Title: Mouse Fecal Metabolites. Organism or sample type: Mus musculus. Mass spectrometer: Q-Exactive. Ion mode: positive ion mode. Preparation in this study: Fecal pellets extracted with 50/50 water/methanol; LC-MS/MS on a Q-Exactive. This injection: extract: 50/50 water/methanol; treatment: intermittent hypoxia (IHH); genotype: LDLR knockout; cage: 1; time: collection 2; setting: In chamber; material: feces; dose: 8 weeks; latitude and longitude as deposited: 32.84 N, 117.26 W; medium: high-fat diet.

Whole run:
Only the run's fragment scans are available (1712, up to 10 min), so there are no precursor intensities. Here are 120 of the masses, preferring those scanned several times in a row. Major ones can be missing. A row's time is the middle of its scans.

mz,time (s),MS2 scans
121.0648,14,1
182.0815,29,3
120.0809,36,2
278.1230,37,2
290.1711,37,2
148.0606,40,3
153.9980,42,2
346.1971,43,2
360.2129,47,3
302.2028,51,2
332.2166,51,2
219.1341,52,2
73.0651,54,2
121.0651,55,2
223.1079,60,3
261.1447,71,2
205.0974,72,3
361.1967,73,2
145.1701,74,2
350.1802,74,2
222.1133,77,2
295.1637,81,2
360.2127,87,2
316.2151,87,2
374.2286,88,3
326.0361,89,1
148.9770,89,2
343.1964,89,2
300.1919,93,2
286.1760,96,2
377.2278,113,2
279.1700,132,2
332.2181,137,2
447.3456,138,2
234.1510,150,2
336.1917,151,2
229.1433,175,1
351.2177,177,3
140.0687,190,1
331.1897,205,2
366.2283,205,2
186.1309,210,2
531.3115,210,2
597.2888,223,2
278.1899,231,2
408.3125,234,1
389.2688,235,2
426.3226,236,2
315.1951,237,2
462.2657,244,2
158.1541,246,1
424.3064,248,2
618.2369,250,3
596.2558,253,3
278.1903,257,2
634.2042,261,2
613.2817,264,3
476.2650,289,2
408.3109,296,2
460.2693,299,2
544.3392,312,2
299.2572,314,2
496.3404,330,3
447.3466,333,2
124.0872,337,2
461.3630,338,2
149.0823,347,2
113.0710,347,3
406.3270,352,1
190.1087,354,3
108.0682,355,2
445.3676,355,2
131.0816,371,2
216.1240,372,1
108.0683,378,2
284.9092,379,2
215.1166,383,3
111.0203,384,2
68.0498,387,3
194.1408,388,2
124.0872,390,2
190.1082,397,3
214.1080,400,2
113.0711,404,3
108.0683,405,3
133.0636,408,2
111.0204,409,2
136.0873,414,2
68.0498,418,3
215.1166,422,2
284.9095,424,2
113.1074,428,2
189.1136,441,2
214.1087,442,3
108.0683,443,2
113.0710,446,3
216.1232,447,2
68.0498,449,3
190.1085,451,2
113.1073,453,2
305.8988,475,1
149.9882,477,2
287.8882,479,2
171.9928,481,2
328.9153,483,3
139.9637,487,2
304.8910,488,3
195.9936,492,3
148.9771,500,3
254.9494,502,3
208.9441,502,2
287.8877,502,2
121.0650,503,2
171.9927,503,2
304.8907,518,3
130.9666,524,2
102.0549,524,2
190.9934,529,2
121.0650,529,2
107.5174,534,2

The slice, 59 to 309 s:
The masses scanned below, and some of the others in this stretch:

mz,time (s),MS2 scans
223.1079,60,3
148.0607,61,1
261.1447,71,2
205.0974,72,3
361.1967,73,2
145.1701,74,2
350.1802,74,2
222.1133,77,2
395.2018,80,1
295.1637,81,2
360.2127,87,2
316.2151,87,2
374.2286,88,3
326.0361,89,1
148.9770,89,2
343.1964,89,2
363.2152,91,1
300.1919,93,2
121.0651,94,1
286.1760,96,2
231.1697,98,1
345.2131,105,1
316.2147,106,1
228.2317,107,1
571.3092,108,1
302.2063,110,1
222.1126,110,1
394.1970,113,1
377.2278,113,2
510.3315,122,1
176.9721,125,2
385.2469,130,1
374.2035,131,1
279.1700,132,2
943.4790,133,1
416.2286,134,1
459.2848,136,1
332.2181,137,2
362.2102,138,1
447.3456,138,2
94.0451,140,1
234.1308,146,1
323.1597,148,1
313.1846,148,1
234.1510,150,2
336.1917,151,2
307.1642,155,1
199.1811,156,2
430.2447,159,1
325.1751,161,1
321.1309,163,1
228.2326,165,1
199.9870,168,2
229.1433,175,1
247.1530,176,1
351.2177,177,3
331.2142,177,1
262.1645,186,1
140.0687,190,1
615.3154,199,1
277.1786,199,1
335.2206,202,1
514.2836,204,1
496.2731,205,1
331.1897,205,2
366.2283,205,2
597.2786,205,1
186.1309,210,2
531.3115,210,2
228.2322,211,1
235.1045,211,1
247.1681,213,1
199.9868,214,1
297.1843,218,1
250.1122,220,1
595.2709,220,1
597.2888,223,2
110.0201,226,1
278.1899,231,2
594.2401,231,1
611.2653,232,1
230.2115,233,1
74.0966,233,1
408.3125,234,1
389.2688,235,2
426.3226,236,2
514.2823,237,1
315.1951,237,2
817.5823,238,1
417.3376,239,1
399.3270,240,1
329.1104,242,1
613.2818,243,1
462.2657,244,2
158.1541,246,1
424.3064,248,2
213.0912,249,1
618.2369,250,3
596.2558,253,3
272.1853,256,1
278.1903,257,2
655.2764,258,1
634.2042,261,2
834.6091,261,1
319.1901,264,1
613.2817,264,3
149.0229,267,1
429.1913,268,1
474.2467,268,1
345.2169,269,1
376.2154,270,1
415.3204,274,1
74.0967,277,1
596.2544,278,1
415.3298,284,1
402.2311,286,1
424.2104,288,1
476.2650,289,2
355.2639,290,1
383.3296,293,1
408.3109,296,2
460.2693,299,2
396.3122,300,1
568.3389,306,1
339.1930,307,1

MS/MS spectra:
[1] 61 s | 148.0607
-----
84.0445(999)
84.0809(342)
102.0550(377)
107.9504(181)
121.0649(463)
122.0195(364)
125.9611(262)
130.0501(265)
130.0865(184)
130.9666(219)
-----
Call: [M+H]+ of C5H9NO4; best candidate, uncertain: glutamic acid, NC(CCC(=O)O)C(=O)O. Some main peaks are unassigned, so the spectrum may be mixed.

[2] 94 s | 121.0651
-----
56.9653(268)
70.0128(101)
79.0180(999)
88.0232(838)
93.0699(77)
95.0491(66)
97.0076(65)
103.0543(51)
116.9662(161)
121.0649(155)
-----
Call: Composition C8H9O+; not identified further. Some main peaks are unassigned, so the spectrum may be mixed.

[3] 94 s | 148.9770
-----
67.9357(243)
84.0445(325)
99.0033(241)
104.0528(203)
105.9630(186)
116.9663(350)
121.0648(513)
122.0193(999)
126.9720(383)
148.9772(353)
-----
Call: Reads as inorganic or metal-containing ion.

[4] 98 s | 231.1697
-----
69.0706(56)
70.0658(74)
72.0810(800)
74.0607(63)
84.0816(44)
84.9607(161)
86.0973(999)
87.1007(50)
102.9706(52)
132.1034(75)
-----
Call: Likely formula C11H22N2O3 ([M+H]+, ion C11H23N2O3+).
Possible structures for C11H22N2O3 [M+H]+ (probability): Valylleucine, CC(C)CC(NC(=O)C(N)C(C)C)C(=O)O 0.18 | ValylIsoleucine, CCC(C)C(NC(=O)C(N)C(C)C)C(=O)O 0.08 | something else 0.74
Peak assignments: 69.0706 = C5H9+ | 70.0658 = C4H8N+ | 72.0810 = C4H10N+ | 74.0607 = C3H8NO+ | 84.0816 = C5H10N+ | 86.0973 = C5H12N+

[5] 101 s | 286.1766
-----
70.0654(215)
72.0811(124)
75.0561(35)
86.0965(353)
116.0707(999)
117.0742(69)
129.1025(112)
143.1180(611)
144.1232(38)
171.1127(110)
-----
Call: Tentatively Ala-Val-Pro, CC(N)C(=O)NC(C(=O)N1CCCC1C(=O)O)C(C)C or a related isomer (C13H23N3O4, [M+H]+). Class: Carboxylic acids and derivatives.
Peak assignments: 70.0654 = C4H8N+ | 72.0811 = C4H10N+ | 86.0965 = C5H12N+ | 116.0707 = C5H10NO2+ | 129.1025 = C6H13N2O+ | 143.1180 = C7H15N2O+ | 171.1127 = C8H15N2O2+

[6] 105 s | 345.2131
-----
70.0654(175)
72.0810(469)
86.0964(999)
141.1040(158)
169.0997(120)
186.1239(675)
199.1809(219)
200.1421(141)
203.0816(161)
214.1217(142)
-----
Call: Likely formula C15H28N4O5 ([M+H]+, ion C15H29N4O5+). A better scan would help confirm this.
Possible structures for C15H28N4O5 [M+H]+ (probability): Val-Asn-Ile, CCC(C)C(NC(=O)C(CC(N)=O)NC(=O)C(N)C(C)C)C(=O)O 0.15 | Val-Asn-Leu, CC(C)CC(NC(=O)C(CC(N)=O)NC(=O)C(N)C(C)C)C(=O)O 0.04 | something else 0.81
Peak assignments: 70.0654 = C4H8N+ | 72.0810 = C4H10N+ | 86.0964 = C5H12N+ | 186.1239 = C8H16N3O2+ | 199.1809 = C11H23N2O+ | 200.1421 = C14H18N+

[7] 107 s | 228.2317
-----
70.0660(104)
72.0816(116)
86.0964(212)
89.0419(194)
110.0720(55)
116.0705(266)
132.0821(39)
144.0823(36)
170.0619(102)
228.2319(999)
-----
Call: Tentative composition C14H30NO+.

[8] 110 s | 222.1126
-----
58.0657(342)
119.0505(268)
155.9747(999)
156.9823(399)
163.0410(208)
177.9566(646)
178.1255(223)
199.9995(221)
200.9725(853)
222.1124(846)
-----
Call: Likely formula C12H15NO3 ([M+H]+, ion C12H16NO3+). Some main peaks are unassigned, so the spectrum may be mixed.

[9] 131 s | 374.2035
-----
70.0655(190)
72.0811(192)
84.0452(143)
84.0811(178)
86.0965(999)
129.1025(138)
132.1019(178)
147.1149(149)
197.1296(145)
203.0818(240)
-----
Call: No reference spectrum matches. No formula scored well. Fragments with one fitting formula: 86.0965 C5H12N+, 84.0811 C5H10N+, 84.0452 C4H6NO+, 72.0811 C4H10N+, 70.0655 C4H8N+.

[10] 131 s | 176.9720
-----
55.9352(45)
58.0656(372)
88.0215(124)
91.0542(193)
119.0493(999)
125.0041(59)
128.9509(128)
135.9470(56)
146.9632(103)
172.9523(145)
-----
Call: Reads as iron adduct ion (FeC3H7NO4+). A better scan would help confirm this.

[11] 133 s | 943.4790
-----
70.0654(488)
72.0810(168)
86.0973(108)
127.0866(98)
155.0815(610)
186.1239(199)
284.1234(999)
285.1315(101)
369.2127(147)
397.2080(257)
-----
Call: Likely formula C40H66N10O16 ([M+H]+, ion C40H67N10O16+).
Peak assignments: 70.0654 = C4H8N+ | 72.0810 = C4H10N+ | 86.0973 = C5H12N+ | 127.0866 = C6H11N2O+ | 155.0815 = C7H11N2O2+ | 186.1239 = C8H16N3O2+

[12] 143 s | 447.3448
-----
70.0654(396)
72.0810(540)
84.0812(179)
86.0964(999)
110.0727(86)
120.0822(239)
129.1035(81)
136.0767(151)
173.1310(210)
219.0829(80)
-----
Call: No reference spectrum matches. No formula scored well. Fragments with one fitting formula: 136.0767 C8H10NO+, 129.1035 C6H13N2O+, 86.0964 C5H12N+, 84.0812 C5H10N+, 72.0810 C4H10N+, 70.0654 C4H8N+.

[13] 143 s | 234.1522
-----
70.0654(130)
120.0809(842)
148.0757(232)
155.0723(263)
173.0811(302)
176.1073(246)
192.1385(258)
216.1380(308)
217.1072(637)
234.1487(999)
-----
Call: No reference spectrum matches. No formula scored well. Fragments with one fitting formula: 70.0654 C4H8N+.

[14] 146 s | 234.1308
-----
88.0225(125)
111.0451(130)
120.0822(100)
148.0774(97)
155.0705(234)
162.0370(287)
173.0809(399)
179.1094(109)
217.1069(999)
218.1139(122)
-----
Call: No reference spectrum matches. No formula scored well.

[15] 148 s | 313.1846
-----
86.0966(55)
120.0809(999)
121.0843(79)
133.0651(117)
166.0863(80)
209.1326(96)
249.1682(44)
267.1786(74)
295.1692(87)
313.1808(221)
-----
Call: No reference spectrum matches. No formula scored well. Fragments with one fitting formula: 86.0966 C5H12N+.

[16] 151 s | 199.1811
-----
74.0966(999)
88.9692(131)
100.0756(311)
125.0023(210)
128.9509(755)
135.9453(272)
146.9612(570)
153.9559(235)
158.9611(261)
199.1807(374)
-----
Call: Likely formula C11H22N2O ([M+H]+, ion C11H23N2O+). Some main peaks are unassigned, so the spectrum may be mixed.

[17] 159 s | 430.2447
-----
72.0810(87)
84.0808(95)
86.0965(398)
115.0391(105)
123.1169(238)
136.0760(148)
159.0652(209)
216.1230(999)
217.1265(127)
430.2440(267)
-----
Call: Tentative composition C21H36NO8+.
Possible structures for C21H35NO8 [M+H]+ (probability): CC1(C)CC(OC(=O)CCCC(=O)O)CC(C)(C)N1CCOC(=O)CCCC(=O)O (in silico) 0.14 | something else 0.86
Peak assignments: 72.0810 = C4H10N+ | 84.0808 = C5H10N+ | 86.0965 = C5H12N+ | 115.0391 = C5H7O3+ | 123.1169 = C9H15+ | 136.0760 = C8H10NO+ | 159.0652 = C7H11O4+ | 216.1230 = C10H18NO4+ | 430.2440 = precursor

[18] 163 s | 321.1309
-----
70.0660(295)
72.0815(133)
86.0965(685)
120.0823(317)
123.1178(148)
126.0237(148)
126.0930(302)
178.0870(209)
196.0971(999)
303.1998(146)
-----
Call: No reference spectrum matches. No formula scored well. Fragments with one fitting formula: 123.1178 C9H15+, 86.0965 C5H12N+, 72.0815 C4H10N+, 70.0660 C4H8N+.

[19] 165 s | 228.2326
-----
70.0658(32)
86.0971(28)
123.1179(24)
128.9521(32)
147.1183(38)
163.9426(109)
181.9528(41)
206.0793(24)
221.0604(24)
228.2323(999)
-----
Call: Tentative composition C14H30NO+. A better scan would help confirm this.

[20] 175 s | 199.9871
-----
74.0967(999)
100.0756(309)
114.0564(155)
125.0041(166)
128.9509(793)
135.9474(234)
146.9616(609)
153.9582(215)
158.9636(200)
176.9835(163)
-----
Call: Reads as inorganic or metal-containing ion. A better scan would help confirm this.

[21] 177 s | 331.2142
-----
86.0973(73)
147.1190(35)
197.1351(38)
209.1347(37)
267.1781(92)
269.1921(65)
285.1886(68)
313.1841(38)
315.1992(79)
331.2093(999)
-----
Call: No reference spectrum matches. No formula scored well. Fragments with one fitting formula: 86.0973 C5H12N+.

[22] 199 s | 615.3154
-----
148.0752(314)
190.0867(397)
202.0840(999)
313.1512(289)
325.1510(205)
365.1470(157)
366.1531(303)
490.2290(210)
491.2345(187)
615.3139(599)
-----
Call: [M+Na]+ of C33H44N4O6; best candidate, uncertain: Urobilinogen, CCC1=C(C)C(Cc2[nH]c(Cc3[nH]c(CC4NC(=O)C(C)=C4CC)c(C)c3CCC(=O)O)c(CCC(=O)O)c2C)NC1=O. Class: Tetrapyrroles and derivatives.
Possible structures for C33H44N4O6 [M+Na]+ (probability): Urobilinogen, CCC1=C(C)C(Cc2[nH]c(Cc3[nH]c(CC4NC(=O)C(C)=C4CC)c(C)c3CCC(=O)O)c(CCC(=O)O)c2C)NC1=O 0.62 | CCC1=C(C)C(Cc2[nH]c(Cc3[nH]c(CC4NC(=O)C(CC)=C4C)c(C)c3CCC(=O)O)c(CCC(=O)O)c2C)NC1=O 0.04 | something else 0.34
Peak assignments: 148.0752 = C9H10NO+ | 190.0867 = C11H12NO2+ | 490.2290 = C26H33N3NaO5+ | 615.3139 = precursor

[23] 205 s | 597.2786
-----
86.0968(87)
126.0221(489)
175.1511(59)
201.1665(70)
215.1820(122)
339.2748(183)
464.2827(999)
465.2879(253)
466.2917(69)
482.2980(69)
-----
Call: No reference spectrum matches. No formula scored well. Fragments with one fitting formula: 86.0968 C5H12N+.

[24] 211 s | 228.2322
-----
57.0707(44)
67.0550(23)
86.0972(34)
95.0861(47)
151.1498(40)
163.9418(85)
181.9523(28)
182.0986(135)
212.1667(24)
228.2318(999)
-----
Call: Tentative composition C14H30NO+.

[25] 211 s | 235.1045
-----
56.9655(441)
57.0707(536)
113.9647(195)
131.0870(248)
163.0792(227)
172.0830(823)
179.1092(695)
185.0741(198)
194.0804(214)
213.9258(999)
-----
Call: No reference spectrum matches. No formula scored well. Fragments with one fitting formula: 57.0707 C4H9+.

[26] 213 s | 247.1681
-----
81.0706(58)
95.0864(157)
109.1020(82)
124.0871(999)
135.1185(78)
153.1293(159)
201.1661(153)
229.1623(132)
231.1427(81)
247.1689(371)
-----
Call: Tentative composition C16H23O2+.

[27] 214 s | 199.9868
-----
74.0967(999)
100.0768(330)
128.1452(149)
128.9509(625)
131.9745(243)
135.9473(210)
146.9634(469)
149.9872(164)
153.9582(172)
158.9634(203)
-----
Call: Reads as inorganic or metal-containing ion.

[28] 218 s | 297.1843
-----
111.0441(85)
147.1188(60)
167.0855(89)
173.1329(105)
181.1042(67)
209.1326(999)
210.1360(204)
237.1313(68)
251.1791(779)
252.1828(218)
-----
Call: Composition C20H25O2+; not identified further. A better scan would help confirm this.
Peak assignments: 111.0441 = C6H7O2+ | 167.0855 = C13H11+ | 173.1329 = C13H17+ | 209.1326 = C16H17+ (C4H8O2 lost) | 251.1791 = C19H23+ (CH2O2 lost)

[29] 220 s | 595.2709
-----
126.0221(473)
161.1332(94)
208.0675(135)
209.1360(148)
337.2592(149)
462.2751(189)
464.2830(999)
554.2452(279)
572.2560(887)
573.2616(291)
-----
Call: Tentative composition C26H47N2O9S2+. Another ion of the same compound would help confirm this.
Peak assignments: 126.0221 = C2H8NO3S+ | 161.1332 = C12H17+ | 208.0675 = C10H12N2OS+• | 209.1360 = C13H21S+ | 337.2592 = C17H37O6+ | 464.2830 = C22H42NO9+ | 554.2452 = C24H44NO9S2+ (C2H3N lost)

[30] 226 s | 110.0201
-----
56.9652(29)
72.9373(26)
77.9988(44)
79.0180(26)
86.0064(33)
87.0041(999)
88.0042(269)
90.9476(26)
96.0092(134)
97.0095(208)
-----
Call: Reads as inorganic or metal-containing ion. A better scan would help confirm this.

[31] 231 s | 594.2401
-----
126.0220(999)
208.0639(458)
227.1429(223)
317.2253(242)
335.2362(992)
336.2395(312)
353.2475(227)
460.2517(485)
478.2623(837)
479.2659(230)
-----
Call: Likely formula C26H43NO10S2 ([M+H]+, ion C26H44NO10S2+). Class: Steroids and steroid derivatives.
Possible structures for C26H43NO10S2 [M+H]+ (probability): CC(CCC(=O)NCCS(=O)(=O)O)C1CCC2C3C(OS(=O)(=O)O)CC4CC(=O)CCC4(C)C3CC(O)C12C (in silico) 0.10 | CC(CCC(=O)NCCS(=O)(=O)O)C1CCC2C3C(=O)CC4CC(OS(=O)(=O)O)CCC4(C)C3CC(O)C12C (in silico) 0.04 | CC(CCC(=O)NCCS(=O)(=O)O)C1CCC2C3C(O)CC4CC(=O)CCC4(C)C3CC(OS(=O)(=O)O)C12C (in silico) 0.03 | something else 0.83
Peak assignments: 126.0220 = C2H8NO3S+ | 208.0639 = C7H14NO4S+ | 227.1429 = C16H19O+ | 317.2253 = C24H29+ | 335.2362 = C24H31O+ | 353.2475 = C24H33O2+ | 460.2517 = C22H38NO9+

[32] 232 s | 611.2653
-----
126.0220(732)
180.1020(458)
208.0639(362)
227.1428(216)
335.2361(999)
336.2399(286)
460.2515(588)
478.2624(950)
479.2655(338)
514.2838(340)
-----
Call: Appears at about the same time as scan 31, and together they fit one molecule, C26H43NO10S2, as [M+H]+ there and [M+NH4]+ here. So this ion is probably C26H47N2O10S2+.
Peak assignments: 126.0220 = C2H8NO3S+ | 180.1020 = C10H14NO2+ | 208.0639 = C7H14NO4S+ | 227.1428 = C16H19O+ | 460.2515 = C22H38NO9+ | 514.2838 = C26H44NO7S+ (H3NO3S lost)

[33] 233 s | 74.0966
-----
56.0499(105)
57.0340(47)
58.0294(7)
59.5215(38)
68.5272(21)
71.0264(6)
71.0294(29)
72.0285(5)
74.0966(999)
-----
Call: Tentative composition C4H12N+. A better scan would help confirm this.

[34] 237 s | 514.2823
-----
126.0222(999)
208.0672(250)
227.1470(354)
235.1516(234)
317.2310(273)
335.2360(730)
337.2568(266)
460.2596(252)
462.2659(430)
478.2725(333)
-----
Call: Likely formula C26H43NO7S ([M+H]+, ion C26H44NO7S+). Class: Steroids and steroid derivatives.
Possible structures for C26H43NO7S [M+H]+ (probability): 7-oxo-taurodeoxycholate, CC(CCC(=O)NCCS(=O)(=O)O)C1CCC2C3C(=O)CC4CC(O)CCC4(C)C3CC(O)C12C 0.54 | something else 0.46
Peak assignments: 126.0222 = C2H8NO3S+ | 227.1470 = C13H23OS+ | 235.1516 = C15H23S+ | 335.2360 = C24H31O+

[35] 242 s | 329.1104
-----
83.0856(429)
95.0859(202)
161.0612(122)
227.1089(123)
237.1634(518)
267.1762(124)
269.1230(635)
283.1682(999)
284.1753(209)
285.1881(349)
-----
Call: Tentative composition C17H17N2O5+. The call may need more than this one scan. Some main peaks are unassigned, so the spectrum may be mixed.

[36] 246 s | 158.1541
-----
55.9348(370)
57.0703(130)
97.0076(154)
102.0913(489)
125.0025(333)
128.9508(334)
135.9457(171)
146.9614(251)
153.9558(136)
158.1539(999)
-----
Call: Likely formula C9H19NO ([M+H]+, ion C9H20NO+). Some main peaks are unassigned, so the spectrum may be mixed.

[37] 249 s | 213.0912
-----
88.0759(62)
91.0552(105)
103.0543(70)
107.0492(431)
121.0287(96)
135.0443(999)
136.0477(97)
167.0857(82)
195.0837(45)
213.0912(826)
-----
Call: [M+H]+ of C14H12O2; best candidate, uncertain: Pinosylvin, Oc1cc(O)cc(C=Cc2ccccc2)c1.
Possible structures for C14H12O2 [M+H]+ (probability): Pinosylvin, Oc1cc(O)cc(C=Cc2ccccc2)c1 0.62 | 2-phenyl-2,3-dihydro-1-benzofuran-4-ol, Oc1cccc2c1CC(c1ccccc1)O2 0.04 | something else 0.34
Peak assignments: 91.0552 = C7H7+ | 103.0543 = C8H7+ | 107.0492 = C7H7O+ | 121.0287 = C7H5O2+ (C7H8 lost) | 135.0443 = C8H7O2+ (C6H6 lost) | 167.0857 = C13H11+ (CH2O2 lost) | 213.0912 = precursor

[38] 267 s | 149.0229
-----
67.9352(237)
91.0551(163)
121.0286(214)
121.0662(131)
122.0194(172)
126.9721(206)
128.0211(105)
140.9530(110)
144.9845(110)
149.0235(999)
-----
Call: Tentative composition C8H5O3+.

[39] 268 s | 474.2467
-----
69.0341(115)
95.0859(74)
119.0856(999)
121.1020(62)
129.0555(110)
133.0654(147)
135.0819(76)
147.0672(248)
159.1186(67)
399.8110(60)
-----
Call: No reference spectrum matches. Tentative formulas, best first: C19H41NO10P+ 0.33. Fragments with one fitting formula: 129.0555 C6H9O3+, 121.1020 C9H13+, 119.0856 C9H11+, 95.0859 C7H11+, 69.0341 C4H5O+.

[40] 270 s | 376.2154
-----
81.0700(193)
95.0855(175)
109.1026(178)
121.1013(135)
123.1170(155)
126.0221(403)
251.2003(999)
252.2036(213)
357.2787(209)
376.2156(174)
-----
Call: A weak lead: FA 16:2;O amide of taurine, C18H33NO5S, [M+H]+.
Peak assignments: 81.0700 = C6H9+ | 95.0855 = C7H11+ | 121.1013 = C9H13+ | 123.1170 = C9H15+ | 126.0221 = C2H8NO3S+ | 251.2003 = C16H27O2+ | 376.2156 = precursor

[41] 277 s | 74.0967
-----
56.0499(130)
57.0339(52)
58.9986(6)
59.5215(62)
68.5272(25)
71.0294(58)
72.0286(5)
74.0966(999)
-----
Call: Tentative composition C4H12N+. A better scan would help confirm this.

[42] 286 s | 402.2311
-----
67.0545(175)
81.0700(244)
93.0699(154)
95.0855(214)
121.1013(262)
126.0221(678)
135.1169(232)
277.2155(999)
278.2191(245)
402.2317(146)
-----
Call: A weak lead: FA 18:3;O amide of taurine, C20H35NO5S, [M+H]+.
Peak assignments: 67.0545 = C5H7+ | 81.0700 = C6H9+ | 93.0699 = C7H9+ | 95.0855 = C7H11+ | 121.1013 = C9H13+ | 126.0221 = C2H8NO3S+ | 135.1169 = C10H15+ | 277.2155 = C18H29O2+ | 402.2317 = precursor

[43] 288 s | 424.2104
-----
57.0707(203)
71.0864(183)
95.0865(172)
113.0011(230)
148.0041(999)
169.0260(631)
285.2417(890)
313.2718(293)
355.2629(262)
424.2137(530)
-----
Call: Appears at about the same time as scan 42, and the two masses fit one molecule, C20H35NO5S, as [M+H]+ there and [M+Na]+ here. So this ion is probably C20H35NNaO5S+.
Peak assignments: 57.0707 = C4H9+ | 71.0864 = C5H11+ | 95.0865 = C7H11+ | 285.2417 = C17H33O3+ | 424.2137 = precursor

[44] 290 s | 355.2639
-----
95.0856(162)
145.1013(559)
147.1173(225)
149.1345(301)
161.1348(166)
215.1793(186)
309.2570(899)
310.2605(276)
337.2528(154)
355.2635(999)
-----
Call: [M+H-2H2O]+ of C24H38O4, probably 12-Ketolithocholic acid, CC(CCC(=O)O)C1CCC2C3CCC4CC(O)CCC4(C)C3CC(=O)C12C. Class: Steroids and steroid derivatives.
Possible structures for C24H38O4 [M+H-2H2O]+ (probability): 12-Ketolithocholic acid, CC(CCC(=O)O)C1CCC2C3CCC4CC(O)CCC4(C)C3CC(=O)C12C 0.70 | something else 0.30
Peak assignments: 95.0856 = C7H11+ | 145.1013 = C11H13+ | 147.1173 = C11H15+ | 215.1793 = C16H23+ | 309.2570 = C23H33+ (CH2O2 lost) | 337.2528 = C24H33O+ (H2O lost) | 355.2635 = precursor

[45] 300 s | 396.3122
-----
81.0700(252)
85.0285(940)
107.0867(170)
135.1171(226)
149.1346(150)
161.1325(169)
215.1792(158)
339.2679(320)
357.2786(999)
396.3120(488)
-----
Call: Composition C23H42NO4+; not identified further.

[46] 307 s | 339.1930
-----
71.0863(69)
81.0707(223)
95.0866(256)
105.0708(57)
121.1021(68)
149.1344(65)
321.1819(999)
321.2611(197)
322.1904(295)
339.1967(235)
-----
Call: [M+Na]+ of C20H28O3; best candidate, uncertain: CC(C)(O)c1ccc2c(c1)CCC1C(C)(C(=O)O)CCCC21C.
Possible structures for C20H28O3 [M+Na]+ (probability): CC(C)(O)c1ccc2c(c1)CCC1C(C)(C(=O)O)CCCC21C 0.51 | CC(C)c1ccc2c(c1)C(O)CC1C(C)(C(=O)O)CCCC21C 0.10 | CC(C)c1ccc2c(c1)CCC1C(C)(C(=O)O)CC(O)CC21C 0.03 | something else 0.36
Peak assignments: 71.0863 = C5H11+ | 81.0707 = C6H9+ | 95.0866 = C7H11+ | 105.0708 = C8H9+ | 121.1021 = C9H13+ | 321.1819 = C20H26NaO2+ (H2O lost) | 322.1904 = C20H27NaO2+• | 339.1967 = precursor

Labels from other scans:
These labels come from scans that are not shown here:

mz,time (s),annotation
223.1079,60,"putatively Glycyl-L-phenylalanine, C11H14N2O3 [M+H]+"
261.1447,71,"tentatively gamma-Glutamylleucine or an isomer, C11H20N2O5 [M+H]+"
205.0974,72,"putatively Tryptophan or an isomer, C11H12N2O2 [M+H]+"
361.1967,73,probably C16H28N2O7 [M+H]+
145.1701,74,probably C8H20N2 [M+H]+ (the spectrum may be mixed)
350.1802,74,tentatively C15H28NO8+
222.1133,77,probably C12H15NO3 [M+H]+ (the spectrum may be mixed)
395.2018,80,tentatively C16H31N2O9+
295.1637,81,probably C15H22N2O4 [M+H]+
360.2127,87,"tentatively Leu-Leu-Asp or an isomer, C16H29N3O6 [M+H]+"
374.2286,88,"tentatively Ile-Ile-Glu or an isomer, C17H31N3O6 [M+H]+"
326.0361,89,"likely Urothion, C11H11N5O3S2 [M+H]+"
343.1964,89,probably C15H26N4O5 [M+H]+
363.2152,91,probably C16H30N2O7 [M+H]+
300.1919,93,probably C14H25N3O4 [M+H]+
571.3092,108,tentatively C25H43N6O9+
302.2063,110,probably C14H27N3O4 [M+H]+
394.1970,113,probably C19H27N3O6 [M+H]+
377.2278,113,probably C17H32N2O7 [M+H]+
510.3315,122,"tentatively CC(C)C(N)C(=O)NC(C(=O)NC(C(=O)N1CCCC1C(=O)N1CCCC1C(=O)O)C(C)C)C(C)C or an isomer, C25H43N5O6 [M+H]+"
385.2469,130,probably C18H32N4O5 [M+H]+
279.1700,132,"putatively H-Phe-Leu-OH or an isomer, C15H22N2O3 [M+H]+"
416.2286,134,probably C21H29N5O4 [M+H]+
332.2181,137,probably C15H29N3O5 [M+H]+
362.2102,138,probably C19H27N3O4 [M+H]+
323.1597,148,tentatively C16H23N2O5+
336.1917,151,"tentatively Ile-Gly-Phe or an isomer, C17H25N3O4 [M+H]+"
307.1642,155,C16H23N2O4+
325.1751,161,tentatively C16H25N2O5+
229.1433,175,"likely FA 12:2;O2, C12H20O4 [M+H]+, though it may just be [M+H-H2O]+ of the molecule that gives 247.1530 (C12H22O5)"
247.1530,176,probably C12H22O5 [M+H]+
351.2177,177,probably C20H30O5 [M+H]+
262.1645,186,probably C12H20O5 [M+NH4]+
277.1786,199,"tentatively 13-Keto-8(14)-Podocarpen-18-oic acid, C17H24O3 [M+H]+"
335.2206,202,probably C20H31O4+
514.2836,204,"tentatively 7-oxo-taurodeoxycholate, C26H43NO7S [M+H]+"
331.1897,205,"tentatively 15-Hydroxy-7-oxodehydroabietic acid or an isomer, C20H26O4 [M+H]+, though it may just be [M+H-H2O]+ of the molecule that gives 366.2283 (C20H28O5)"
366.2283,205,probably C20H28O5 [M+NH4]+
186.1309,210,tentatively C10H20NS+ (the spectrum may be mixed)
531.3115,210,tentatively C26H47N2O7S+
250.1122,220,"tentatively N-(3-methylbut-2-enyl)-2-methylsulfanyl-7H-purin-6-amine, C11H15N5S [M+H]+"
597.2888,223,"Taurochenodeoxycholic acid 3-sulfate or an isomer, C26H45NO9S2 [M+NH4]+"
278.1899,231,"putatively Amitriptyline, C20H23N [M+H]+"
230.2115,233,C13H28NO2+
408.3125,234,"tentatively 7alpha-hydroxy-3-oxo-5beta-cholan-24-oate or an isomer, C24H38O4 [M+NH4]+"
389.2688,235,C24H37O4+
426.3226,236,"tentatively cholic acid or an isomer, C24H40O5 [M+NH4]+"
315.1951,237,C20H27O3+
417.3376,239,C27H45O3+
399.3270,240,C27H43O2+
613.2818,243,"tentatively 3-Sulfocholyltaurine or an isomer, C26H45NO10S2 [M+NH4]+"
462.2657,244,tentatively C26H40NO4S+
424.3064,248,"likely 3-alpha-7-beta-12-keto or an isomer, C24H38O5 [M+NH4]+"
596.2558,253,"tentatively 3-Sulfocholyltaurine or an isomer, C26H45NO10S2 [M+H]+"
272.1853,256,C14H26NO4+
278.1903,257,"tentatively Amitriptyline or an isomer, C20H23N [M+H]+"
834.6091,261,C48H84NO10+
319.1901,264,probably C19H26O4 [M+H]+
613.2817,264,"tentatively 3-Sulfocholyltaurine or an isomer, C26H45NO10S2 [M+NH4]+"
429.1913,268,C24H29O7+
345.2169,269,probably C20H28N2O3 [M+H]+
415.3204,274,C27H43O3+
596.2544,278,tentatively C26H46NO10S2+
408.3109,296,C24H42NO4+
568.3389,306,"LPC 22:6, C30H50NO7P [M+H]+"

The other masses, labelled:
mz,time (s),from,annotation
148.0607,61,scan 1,"tentatively glutamic acid, C5H9NO4 [M+H]+ (the spectrum may be mixed)"
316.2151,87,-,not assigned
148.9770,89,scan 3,probably an inorganic or metal-containing ion
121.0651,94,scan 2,probably C8H9O+ (the spectrum may be mixed)
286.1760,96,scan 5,"tentatively Ala-Val-Pro or an isomer, C13H23N3O4 [M+H]+"
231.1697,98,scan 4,probably C11H22N2O3 [M+H]+
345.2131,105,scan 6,probably C15H28N4O5 [M+H]+
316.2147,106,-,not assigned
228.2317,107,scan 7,tentatively C14H30NO+
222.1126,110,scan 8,probably C12H15NO3 [M+H]+ (the spectrum may be mixed)
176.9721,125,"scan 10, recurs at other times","probably an iron adduct ion (perhaps background, or a peak's tail)"
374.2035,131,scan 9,not assigned
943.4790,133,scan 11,probably C40H66N10O16 [M+H]+
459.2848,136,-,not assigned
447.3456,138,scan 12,not assigned
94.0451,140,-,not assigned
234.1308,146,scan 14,not assigned
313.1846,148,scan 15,not assigned
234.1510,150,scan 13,not assigned
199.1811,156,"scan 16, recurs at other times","probably C11H22N2O [M+H]+ (the spectrum may be mixed) (perhaps background, or a peak's tail)"
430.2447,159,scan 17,tentatively C21H36NO8+
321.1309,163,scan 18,not assigned
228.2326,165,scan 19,tentatively C14H30NO+
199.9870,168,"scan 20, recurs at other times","probably an inorganic or metal-containing ion (perhaps background, or a peak's tail)"
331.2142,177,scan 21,not assigned
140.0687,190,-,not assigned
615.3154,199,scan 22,"tentatively Urobilinogen, C33H44N4O6 [M+Na]+"
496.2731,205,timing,probably [M+H-H2O]+ of the molecule that gives 514.2836 (tentatively 7-oxo-taurodeoxycholate)
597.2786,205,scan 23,not assigned
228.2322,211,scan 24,tentatively C14H30NO+
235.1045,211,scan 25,not assigned
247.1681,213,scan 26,tentatively C16H23O2+
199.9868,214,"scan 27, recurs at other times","probably an inorganic or metal-containing ion (perhaps background, or a peak's tail)"
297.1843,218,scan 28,probably C20H25O2+
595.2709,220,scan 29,tentatively C26H47N2O9S2+
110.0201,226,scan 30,probably an inorganic or metal-containing ion
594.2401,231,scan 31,probably C26H43NO10S2 [M+H]+
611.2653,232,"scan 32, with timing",probably [M+NH4]+ of the molecule that gives 594.2401 (C26H43NO10S2)
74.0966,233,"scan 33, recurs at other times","tentatively C4H12N+ (perhaps background, or a peak's tail)"
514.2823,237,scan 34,probably C26H43NO7S [M+H]+
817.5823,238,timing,probably [2M+H]+ of the molecule that gives 426.3226 (tentatively cholic acid or an isomer)
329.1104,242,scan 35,tentatively C17H17N2O5+ (the spectrum may be mixed)
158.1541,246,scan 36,probably C9H19NO [M+H]+ (the spectrum may be mixed)
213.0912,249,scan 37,"tentatively Pinosylvin, C14H12O2 [M+H]+"
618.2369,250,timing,probably [M+Na]+ of the molecule that gives 596.2558 (tentatively 3-Sulfocholyltaurine or an isomer)
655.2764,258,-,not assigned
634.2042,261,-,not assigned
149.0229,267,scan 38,tentatively C8H5O3+
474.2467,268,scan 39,not assigned
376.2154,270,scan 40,"tentatively FA 16:2;O amide of taurine, C18H33NO5S [M+H]+"
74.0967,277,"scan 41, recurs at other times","tentatively C4H12N+ (perhaps background, or a peak's tail)"
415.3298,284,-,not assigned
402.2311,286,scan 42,"tentatively FA 18:3;O amide of taurine, C20H35NO5S [M+H]+"
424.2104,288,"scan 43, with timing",probably [M+Na]+ of the molecule that gives 402.2311 (tentatively FA 18:3;O amide of taurine)
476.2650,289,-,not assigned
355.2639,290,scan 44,"likely 12-Ketolithocholic acid, C24H38O4 [M+H-2H2O]+"
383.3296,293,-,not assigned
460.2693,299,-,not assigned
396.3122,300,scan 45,probably C23H42NO4+
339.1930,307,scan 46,"tentatively CC(C)(O)c1ccc2c(c1)CCC1C(C)(C(=O)O)CCCC21C, C20H28O3 [M+Na]+"

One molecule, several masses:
- At 204 s, 2 masses probably come from one molecule, tentatively 7-oxo-taurodeoxycholate (C26H43NO7S): 514.2836 [M+H]+ and 496.2731 [M+H-H2O]+.
- At 231 s, 2 masses probably come from one molecule, C26H43NO10S2: 594.2401 [M+H]+ and 611.2653 [M+NH4]+.
- At 236 s, 2 masses probably come from one molecule, tentatively cholic acid or an isomer (C24H40O5): 426.3226 [M+NH4]+ and 817.5823 [2M+H]+.
- At 253 s, 2 masses probably come from one molecule, tentatively 3-Sulfocholyltaurine or an isomer (C26H45NO10S2): 596.2558 [M+H]+ and 618.2369 [M+Na]+.
- At 286 s, 2 masses probably come from one molecule, tentatively FA 18:3;O amide of taurine (C20H35NO5S): 402.2311 [M+H]+ and 424.2104 [M+Na]+.